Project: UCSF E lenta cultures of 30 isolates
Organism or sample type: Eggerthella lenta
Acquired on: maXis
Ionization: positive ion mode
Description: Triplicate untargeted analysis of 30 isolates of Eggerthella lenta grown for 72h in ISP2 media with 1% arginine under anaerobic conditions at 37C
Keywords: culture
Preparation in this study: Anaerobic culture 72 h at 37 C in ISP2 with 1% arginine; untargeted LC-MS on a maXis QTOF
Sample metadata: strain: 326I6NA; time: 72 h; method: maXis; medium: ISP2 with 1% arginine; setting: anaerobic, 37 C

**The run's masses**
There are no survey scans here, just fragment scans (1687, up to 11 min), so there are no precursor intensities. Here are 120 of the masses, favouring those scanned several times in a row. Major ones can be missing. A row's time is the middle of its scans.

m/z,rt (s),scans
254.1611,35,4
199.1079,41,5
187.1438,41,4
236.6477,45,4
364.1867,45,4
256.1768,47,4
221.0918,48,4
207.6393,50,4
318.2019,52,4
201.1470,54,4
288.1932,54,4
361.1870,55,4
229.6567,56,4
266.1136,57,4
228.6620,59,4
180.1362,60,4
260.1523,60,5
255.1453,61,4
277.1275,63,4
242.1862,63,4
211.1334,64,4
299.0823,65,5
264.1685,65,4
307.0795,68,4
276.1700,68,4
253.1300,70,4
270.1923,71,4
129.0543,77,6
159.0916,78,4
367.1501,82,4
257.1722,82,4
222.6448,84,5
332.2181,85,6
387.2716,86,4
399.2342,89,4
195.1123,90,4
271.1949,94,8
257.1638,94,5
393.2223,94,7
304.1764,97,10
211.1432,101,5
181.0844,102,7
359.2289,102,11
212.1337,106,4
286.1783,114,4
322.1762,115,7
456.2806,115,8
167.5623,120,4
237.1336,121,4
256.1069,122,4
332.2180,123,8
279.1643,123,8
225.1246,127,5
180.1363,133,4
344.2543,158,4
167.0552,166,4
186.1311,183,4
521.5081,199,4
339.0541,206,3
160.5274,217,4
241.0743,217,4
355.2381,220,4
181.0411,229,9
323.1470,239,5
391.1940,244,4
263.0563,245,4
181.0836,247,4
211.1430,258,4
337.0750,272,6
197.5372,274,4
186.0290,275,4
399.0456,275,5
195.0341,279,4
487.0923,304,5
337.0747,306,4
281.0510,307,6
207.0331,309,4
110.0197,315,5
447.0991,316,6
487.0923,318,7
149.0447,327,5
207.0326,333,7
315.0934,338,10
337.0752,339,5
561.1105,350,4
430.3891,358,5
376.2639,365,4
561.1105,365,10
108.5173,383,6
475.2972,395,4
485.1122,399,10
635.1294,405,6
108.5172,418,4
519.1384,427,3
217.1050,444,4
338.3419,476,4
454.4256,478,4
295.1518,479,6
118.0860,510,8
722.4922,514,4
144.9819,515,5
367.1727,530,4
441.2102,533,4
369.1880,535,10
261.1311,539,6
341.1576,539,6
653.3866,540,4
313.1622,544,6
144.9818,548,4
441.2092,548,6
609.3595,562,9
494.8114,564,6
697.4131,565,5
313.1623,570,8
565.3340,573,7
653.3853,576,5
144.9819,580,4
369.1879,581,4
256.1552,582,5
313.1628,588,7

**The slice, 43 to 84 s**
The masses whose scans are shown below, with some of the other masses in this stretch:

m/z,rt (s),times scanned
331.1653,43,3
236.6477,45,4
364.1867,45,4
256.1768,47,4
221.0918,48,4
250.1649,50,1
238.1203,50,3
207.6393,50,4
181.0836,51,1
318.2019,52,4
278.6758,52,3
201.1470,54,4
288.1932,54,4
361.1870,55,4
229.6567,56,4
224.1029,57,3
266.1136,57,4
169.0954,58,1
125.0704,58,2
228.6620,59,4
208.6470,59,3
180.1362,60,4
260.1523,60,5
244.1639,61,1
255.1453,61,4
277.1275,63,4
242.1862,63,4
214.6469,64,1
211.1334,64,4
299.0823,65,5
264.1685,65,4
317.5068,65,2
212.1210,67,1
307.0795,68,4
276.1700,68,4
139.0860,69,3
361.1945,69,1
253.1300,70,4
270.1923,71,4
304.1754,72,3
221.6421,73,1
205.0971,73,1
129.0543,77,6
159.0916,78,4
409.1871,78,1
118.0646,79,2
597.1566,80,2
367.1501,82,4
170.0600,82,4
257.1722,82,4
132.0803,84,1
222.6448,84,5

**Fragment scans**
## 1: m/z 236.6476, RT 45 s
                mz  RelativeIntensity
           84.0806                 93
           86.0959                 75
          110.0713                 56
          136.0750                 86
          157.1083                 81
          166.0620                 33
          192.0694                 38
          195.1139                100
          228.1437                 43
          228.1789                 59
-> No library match. No formula scored well.

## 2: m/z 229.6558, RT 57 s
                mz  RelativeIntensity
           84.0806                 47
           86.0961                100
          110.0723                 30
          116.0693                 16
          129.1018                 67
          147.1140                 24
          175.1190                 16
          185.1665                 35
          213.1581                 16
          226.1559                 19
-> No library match. No formula scored well.

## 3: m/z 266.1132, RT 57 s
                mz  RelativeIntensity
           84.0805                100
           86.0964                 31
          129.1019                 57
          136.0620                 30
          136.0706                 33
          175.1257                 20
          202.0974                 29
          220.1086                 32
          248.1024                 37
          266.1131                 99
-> C12H16N3O4+; most likely C12H15N3O4 as [M+H]+. No structure assigned. A better scan would help confirm this.
Fragment ions:
  266.1131 C12H16N3O4+ precursor
  248.1024 C12H14N3O3+
  220.1086 C11H14N3O2+
  202.0974 C11H12N3O+
  129.1019 C6H13N2O+
  86.0964 C5H12N+
  84.0805 C5H10N+

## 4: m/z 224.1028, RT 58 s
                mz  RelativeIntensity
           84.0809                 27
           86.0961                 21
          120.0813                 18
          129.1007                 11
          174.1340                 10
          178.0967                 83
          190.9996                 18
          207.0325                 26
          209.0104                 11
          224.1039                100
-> C10H14N3O3+; most likely C10H13N3O3 as [M+H]+. No structure assigned.
Chance of each structure for C10H13N3O3 [M+H]+:
  2-(but-2-enoylamino)-3-(1H-imidazol-5-yl)propanoic acid, CC=CC(=O)NC(Cc1cnc[nH]1)C(=O)O (in silico) 15%
  C=C(C)C(=O)NC(Cc1cnc[nH]1)C(=O)O 4%
  none of these 81%
Fragment ions:
  224.1039 C10H14N3O3+ precursor
  178.0967 C9H12N3O+
  120.0813 C8H10N+
  84.0809 C5H10N+

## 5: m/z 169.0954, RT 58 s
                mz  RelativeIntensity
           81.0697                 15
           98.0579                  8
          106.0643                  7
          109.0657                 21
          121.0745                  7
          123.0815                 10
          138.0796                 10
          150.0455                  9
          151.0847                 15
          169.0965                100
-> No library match. No formula scored well. Precursor loses H2O to 151.0847. Small ions: 81.0697 C6H9+.

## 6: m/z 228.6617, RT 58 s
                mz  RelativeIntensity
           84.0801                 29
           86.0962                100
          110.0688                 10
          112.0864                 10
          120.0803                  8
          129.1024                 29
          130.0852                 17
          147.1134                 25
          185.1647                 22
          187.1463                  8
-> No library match. No formula scored well.

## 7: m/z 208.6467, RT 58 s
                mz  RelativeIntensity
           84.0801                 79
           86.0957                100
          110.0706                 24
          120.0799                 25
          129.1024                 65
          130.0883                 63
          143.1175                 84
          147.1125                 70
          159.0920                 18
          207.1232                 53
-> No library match. No formula scored well.

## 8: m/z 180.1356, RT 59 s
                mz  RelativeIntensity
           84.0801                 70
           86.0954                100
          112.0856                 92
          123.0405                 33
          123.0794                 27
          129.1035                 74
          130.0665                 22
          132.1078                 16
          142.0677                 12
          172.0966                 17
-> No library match. No formula scored well. Small ions: 84.0801 C5H10N+.

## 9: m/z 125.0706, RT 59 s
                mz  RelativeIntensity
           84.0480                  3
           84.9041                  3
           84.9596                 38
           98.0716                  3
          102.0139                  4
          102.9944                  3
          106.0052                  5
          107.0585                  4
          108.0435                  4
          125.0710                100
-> Ion formula probably C6H9N2O+.

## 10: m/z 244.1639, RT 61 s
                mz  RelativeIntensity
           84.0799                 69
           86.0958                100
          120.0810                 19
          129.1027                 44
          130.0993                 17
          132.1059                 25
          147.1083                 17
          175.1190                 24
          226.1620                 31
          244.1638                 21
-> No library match. No formula scored well. Small ions: 86.0958 C5H12N+.

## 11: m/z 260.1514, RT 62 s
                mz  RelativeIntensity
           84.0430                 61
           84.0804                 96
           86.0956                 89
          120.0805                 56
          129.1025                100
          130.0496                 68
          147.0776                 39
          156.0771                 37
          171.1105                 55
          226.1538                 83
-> Ion formula probably C12H22NO5+. The call may need more than this one scan.

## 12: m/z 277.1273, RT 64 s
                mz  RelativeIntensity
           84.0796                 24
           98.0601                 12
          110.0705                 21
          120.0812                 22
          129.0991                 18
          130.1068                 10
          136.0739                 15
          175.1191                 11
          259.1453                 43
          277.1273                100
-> Ion formula probably C11H18N4NaO3+. This ion alone may not settle the call.

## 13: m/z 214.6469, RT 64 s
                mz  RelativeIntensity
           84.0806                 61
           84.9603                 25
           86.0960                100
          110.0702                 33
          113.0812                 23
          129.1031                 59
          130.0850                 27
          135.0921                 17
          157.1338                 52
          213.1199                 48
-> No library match. No formula scored well.

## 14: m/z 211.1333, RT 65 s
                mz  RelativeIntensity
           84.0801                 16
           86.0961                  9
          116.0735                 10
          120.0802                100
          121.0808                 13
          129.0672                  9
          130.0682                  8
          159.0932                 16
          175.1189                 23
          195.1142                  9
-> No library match. No formula scored well. Small ions: 86.0961 C5H12N+.

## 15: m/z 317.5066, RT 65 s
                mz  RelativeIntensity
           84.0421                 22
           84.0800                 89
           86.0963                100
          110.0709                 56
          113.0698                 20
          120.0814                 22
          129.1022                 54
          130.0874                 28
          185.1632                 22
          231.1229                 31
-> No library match. No formula scored well. Small ions: 110.0709 C5H8N3+, 86.0963 C5H12N+, 84.0800 C5H10N+.

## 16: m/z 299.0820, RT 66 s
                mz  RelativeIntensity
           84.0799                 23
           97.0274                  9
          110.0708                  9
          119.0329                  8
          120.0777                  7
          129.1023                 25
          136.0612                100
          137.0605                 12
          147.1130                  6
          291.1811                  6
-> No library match. Ranked ion formulas (unconfirmed): C11H15N4O4S+ 0.33. Small ions: 110.0708 C5H8N3+, 84.0799 C5H10N+.

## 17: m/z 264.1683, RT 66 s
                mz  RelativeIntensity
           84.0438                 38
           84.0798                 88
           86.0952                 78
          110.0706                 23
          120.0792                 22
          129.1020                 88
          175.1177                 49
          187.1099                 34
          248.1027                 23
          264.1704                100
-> The ion is C12H23N3NaO2+. This ion alone may not settle the call.

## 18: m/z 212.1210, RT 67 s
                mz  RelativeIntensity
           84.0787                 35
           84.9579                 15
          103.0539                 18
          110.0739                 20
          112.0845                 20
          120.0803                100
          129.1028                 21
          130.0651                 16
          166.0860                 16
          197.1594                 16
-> Ion formula probably C10H18N3S+. A better scan would help confirm this. Much of the strong signal is not assigned to this ion.

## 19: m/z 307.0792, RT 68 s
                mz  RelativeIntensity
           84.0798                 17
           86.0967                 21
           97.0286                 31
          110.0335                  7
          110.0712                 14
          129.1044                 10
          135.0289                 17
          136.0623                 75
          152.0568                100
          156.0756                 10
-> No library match. Ranked ion formulas (unconfirmed): C11H11N6O5+ 0.20. Small ions: 110.0712 C5H8N3+, 86.0967 C5H12N+.

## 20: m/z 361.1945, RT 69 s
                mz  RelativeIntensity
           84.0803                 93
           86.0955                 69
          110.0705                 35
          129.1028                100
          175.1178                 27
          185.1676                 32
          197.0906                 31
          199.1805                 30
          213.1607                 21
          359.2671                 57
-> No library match. No formula scored well. Small ions: 129.1028 C6H13N2O+, 84.0803 C5H10N+.

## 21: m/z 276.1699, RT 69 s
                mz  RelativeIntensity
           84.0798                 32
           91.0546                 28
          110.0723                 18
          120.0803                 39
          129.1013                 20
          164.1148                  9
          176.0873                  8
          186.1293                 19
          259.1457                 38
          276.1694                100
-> The ion is C15H22N3O2+. A better scan would help confirm this.

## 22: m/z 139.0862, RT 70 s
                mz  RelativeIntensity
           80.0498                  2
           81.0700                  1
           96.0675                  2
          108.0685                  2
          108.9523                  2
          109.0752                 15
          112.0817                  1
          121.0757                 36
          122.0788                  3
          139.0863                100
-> C7H11N2O+; most likely C7H10N2O as [M+H]+. No structure assigned.
Chance of each structure for C7H10N2O [M+H]+:
  2-(3-methylpyrazin-2-yl)ethanol, Cc1nccnc1CCO 30%
  2-(6-methylpyrazin-2-yl)ethanol, Cc1cncc(CCO)n1 21%
  2-(5-methylpyrazin-2-yl)ethanol, Cc1cnc(CCO)cn1 5%
  3-(2-methyl-1H-imidazol-5-yl)prop-2-en-1-ol, Cc1ncc(C=CCO)[nH]1 3%
  none of these 41%
Fragment ions:
  139.0863 C7H11N2O+ precursor
  121.0757 C7H9N2+
  109.0752 C6H9N2+
  81.0700 C6H9+
  80.0498 C5H6N+

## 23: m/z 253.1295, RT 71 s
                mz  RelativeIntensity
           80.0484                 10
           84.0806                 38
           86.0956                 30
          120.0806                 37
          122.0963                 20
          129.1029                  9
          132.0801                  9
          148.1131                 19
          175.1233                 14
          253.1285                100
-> C11H17N4O3+; most likely C11H16N4O3 as [M+H]+. No structure assigned. A better scan would help confirm this.
Fragment ions:
  253.1285 C11H17N4O3+ precursor
  148.1131 C10H14N+
  132.0801 C9H10N+
  129.1029 C6H13N2O+
  122.0963 C8H12N+
  120.0806 C8H10N+
  86.0956 C5H12N+
  84.0806 C5H10N+

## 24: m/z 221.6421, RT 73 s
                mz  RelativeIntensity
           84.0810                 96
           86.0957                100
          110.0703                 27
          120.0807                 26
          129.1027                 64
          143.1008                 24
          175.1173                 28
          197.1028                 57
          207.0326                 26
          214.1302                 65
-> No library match. No formula scored well.

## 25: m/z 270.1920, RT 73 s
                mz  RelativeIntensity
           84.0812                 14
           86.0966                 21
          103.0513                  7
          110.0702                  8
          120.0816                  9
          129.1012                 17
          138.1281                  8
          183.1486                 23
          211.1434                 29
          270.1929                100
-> C12H24N5O2+; most likely C12H23N5O2 as [M+H]+. No structure assigned. A better scan would help confirm this.
Chance of each structure for C12H23N5O2 [M+H]+:
  cyclo(L-Leu-Arg), CC(C)CC1NC(=O)C(CCCNC(=N)N)NC1=O 32%
  CCC(C)C1NC(=O)C(CCCNC(=N)N)NC1=O (in silico) 5%
  none of these 63%
Fragment ions:
  270.1929 C12H24N5O2+ precursor
  183.1486 C10H19N2O+
  138.1281 C9H16N+
  120.0816 C8H10N+
  103.0513 C3H7N2O2+
  86.0966 C5H12N+
  84.0812 C5H10N+

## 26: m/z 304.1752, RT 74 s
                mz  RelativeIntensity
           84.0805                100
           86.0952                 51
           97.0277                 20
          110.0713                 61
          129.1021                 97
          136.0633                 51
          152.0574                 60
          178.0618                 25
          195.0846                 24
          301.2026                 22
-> [M+H]+ of C15H21N5O2; a weak lead is N=C(N)NCCCC1NC(=O)C(Cc2ccccc2)NC1=O or something close to it. A better scan would help confirm this.
Fragment ions:
  178.0618 C8H8N3O2+
  152.0574 C5H6N5O+
  136.0633 C7H8N2O+•
  129.1021 C6H13N2O+
  110.0713 C5H8N3+
  84.0805 C5H10N+

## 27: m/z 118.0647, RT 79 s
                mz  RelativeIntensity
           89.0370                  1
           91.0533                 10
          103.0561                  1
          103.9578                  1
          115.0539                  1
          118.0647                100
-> The ion is C8H8N+. A better scan would help confirm this.

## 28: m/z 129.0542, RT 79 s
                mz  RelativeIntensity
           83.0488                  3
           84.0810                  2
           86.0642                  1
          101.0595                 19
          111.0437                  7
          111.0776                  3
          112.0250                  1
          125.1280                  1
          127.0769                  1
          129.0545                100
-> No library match. No formula scored well. Precursor loses H2O to 111.0437, CO to 101.0595, CH2O2 to 83.0488.

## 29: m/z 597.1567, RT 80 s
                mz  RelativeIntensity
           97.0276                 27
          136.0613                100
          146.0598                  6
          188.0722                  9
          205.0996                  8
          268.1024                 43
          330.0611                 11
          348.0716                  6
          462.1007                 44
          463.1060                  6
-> C20H26N10O10P+; most likely C20H25N10O10P as [M+H]+. No structure assigned. Class: Purine nucleotides.
Chance of each structure for C20H25N10O10P [M+H]+:
  Nc1ncnc2c1ncn2C1OC(COP(=O)(O)OC2C(CO)OC(n3cnc4c(N)ncnc43)C2O)C(O)C1O 46%
  Nc1ncnc2c1ncn2C1OC(COP(=O)(O)OC2C(O)C(CO)OC2n2cnc3c(N)ncnc32)C(O)C1O 18%
  Nc1ncnc2c1ncn2C1OC(COP(=O)(O)OCC2OC(n3cnc4c(N)ncnc43)C(O)C2O)C(O)C1O 3%
  Nc1ncnc2c1ncn2C1OC(CO)C(OP(=O)(O)OC2C(CO)OC(n3cnc4c(N)ncnc43)C2O)C1O 3%
  none of these 30%
Fragment ions:
  205.0996 C9H18O3P+

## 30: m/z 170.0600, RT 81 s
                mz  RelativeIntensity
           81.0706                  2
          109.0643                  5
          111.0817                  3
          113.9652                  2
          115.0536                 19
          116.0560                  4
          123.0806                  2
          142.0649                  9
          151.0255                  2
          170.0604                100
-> C11H8NO+; most likely C11H7NO as [M+H]+. No structure assigned.
Fragment ions:
  170.0604 C11H8NO+ precursor
  142.0649 C10H8N+
  115.0536 C9H7+

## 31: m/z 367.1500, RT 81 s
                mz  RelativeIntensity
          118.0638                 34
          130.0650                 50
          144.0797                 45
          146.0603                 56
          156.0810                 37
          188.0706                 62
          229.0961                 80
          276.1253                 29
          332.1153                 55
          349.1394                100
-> [M+H]+ of C17H22N2O7; probably 1-beta-D-Glucopyranosyl-L-tryptophan, NC(Cc1cn(C2OC(CO)C(O)C(O)C2O)c2ccccc12)C(=O)O or a near isomer.
Chance of each structure for C17H22N2O7 [M+H]+:
  1-beta-D-Glucopyranosyl-L-tryptophan, NC(Cc1cn(C2OC(CO)C(O)C(O)C2O)c2ccccc12)C(=O)O 10%
  Tryptophan 2-C-mannoside, NC(Cc1c(C2OC(CO)C(O)C(O)C2O)[nH]c2ccccc12)C(=O)O 10%
  none of these 80%
Fragment ions:
  349.1394 C17H21N2O6+
  332.1153 C17H18NO6+
  276.1253 C15H18NO4+
  229.0961 C13H13N2O2+
  188.0706 C11H10NO2+
  156.0810 C11H10N+
  146.0603 C9H8NO+
  130.0650 C9H8N+

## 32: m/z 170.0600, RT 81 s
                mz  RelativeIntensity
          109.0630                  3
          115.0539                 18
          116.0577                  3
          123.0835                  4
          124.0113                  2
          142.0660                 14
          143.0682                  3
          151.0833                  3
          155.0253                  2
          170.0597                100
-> C11H8NO+; most likely C11H7NO as [M+H]+. No structure assigned.
Fragment ions:
  170.0597 C11H8NO+ precursor
  142.0660 C10H8N+
  115.0539 C9H7+

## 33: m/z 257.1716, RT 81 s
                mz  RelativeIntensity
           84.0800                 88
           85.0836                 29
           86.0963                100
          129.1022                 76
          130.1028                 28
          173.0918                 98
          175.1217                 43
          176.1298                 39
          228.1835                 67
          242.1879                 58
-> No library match. No formula scored well. Small ions: 84.0800 C5H10N+.

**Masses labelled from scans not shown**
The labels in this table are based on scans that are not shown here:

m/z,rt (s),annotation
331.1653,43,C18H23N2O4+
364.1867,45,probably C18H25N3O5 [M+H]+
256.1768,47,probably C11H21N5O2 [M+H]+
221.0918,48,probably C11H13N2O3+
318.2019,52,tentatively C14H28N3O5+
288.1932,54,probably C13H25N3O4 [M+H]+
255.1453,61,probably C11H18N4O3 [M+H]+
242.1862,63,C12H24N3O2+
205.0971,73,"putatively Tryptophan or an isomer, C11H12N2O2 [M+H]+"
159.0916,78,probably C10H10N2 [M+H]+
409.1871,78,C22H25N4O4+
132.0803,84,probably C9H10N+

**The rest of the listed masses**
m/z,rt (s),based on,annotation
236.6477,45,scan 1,unassigned
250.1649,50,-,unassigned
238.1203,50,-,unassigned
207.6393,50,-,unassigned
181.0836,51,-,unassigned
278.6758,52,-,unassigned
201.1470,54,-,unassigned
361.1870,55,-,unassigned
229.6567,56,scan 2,unassigned
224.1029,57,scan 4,probably C10H13N3O3 [M+H]+
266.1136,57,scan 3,probably C12H15N3O4 [M+H]+
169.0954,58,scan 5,unassigned
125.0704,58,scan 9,tentatively C6H9N2O+
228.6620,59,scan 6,unassigned
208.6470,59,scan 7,unassigned
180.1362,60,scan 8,unassigned
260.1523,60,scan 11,tentatively C12H22NO5+
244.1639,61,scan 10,unassigned
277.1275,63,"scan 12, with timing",probably [M+Na]+ of the molecule that gives 255.1453 (C11H18N4O3)
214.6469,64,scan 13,unassigned
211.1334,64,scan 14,unassigned
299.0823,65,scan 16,unassigned
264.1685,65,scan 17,probably C12H23N3NaO2+
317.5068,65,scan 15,unassigned
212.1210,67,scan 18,tentatively C10H18N3S+ (the spectrum may be mixed)
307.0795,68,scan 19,unassigned
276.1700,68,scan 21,probably C15H22N3O2+
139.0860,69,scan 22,probably C7H10N2O [M+H]+
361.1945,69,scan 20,unassigned
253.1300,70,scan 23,probably C11H16N4O3 [M+H]+
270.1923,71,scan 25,probably C12H23N5O2 [M+H]+
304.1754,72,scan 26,"tentatively N=C(N)NCCCC1NC(=O)C(Cc2ccccc2)NC1=O or an isomer, C15H21N5O2 [M+H]+"
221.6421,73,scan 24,unassigned
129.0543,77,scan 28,unassigned
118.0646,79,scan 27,probably C8H8N+
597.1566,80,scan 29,probably C20H25N10O10P [M+H]+
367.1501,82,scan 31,"likely 1-beta-D-Glucopyranosyl-L-tryptophan or an isomer, C17H22N2O7 [M+H]+"
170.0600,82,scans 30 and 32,probably C11H7NO [M+H]+
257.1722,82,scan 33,unassigned
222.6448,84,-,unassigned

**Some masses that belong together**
- At 61 s, 2 masses probably come from one molecule, C11H18N4O3: 255.1453 [M+H]+ and 277.1275 [M+Na]+.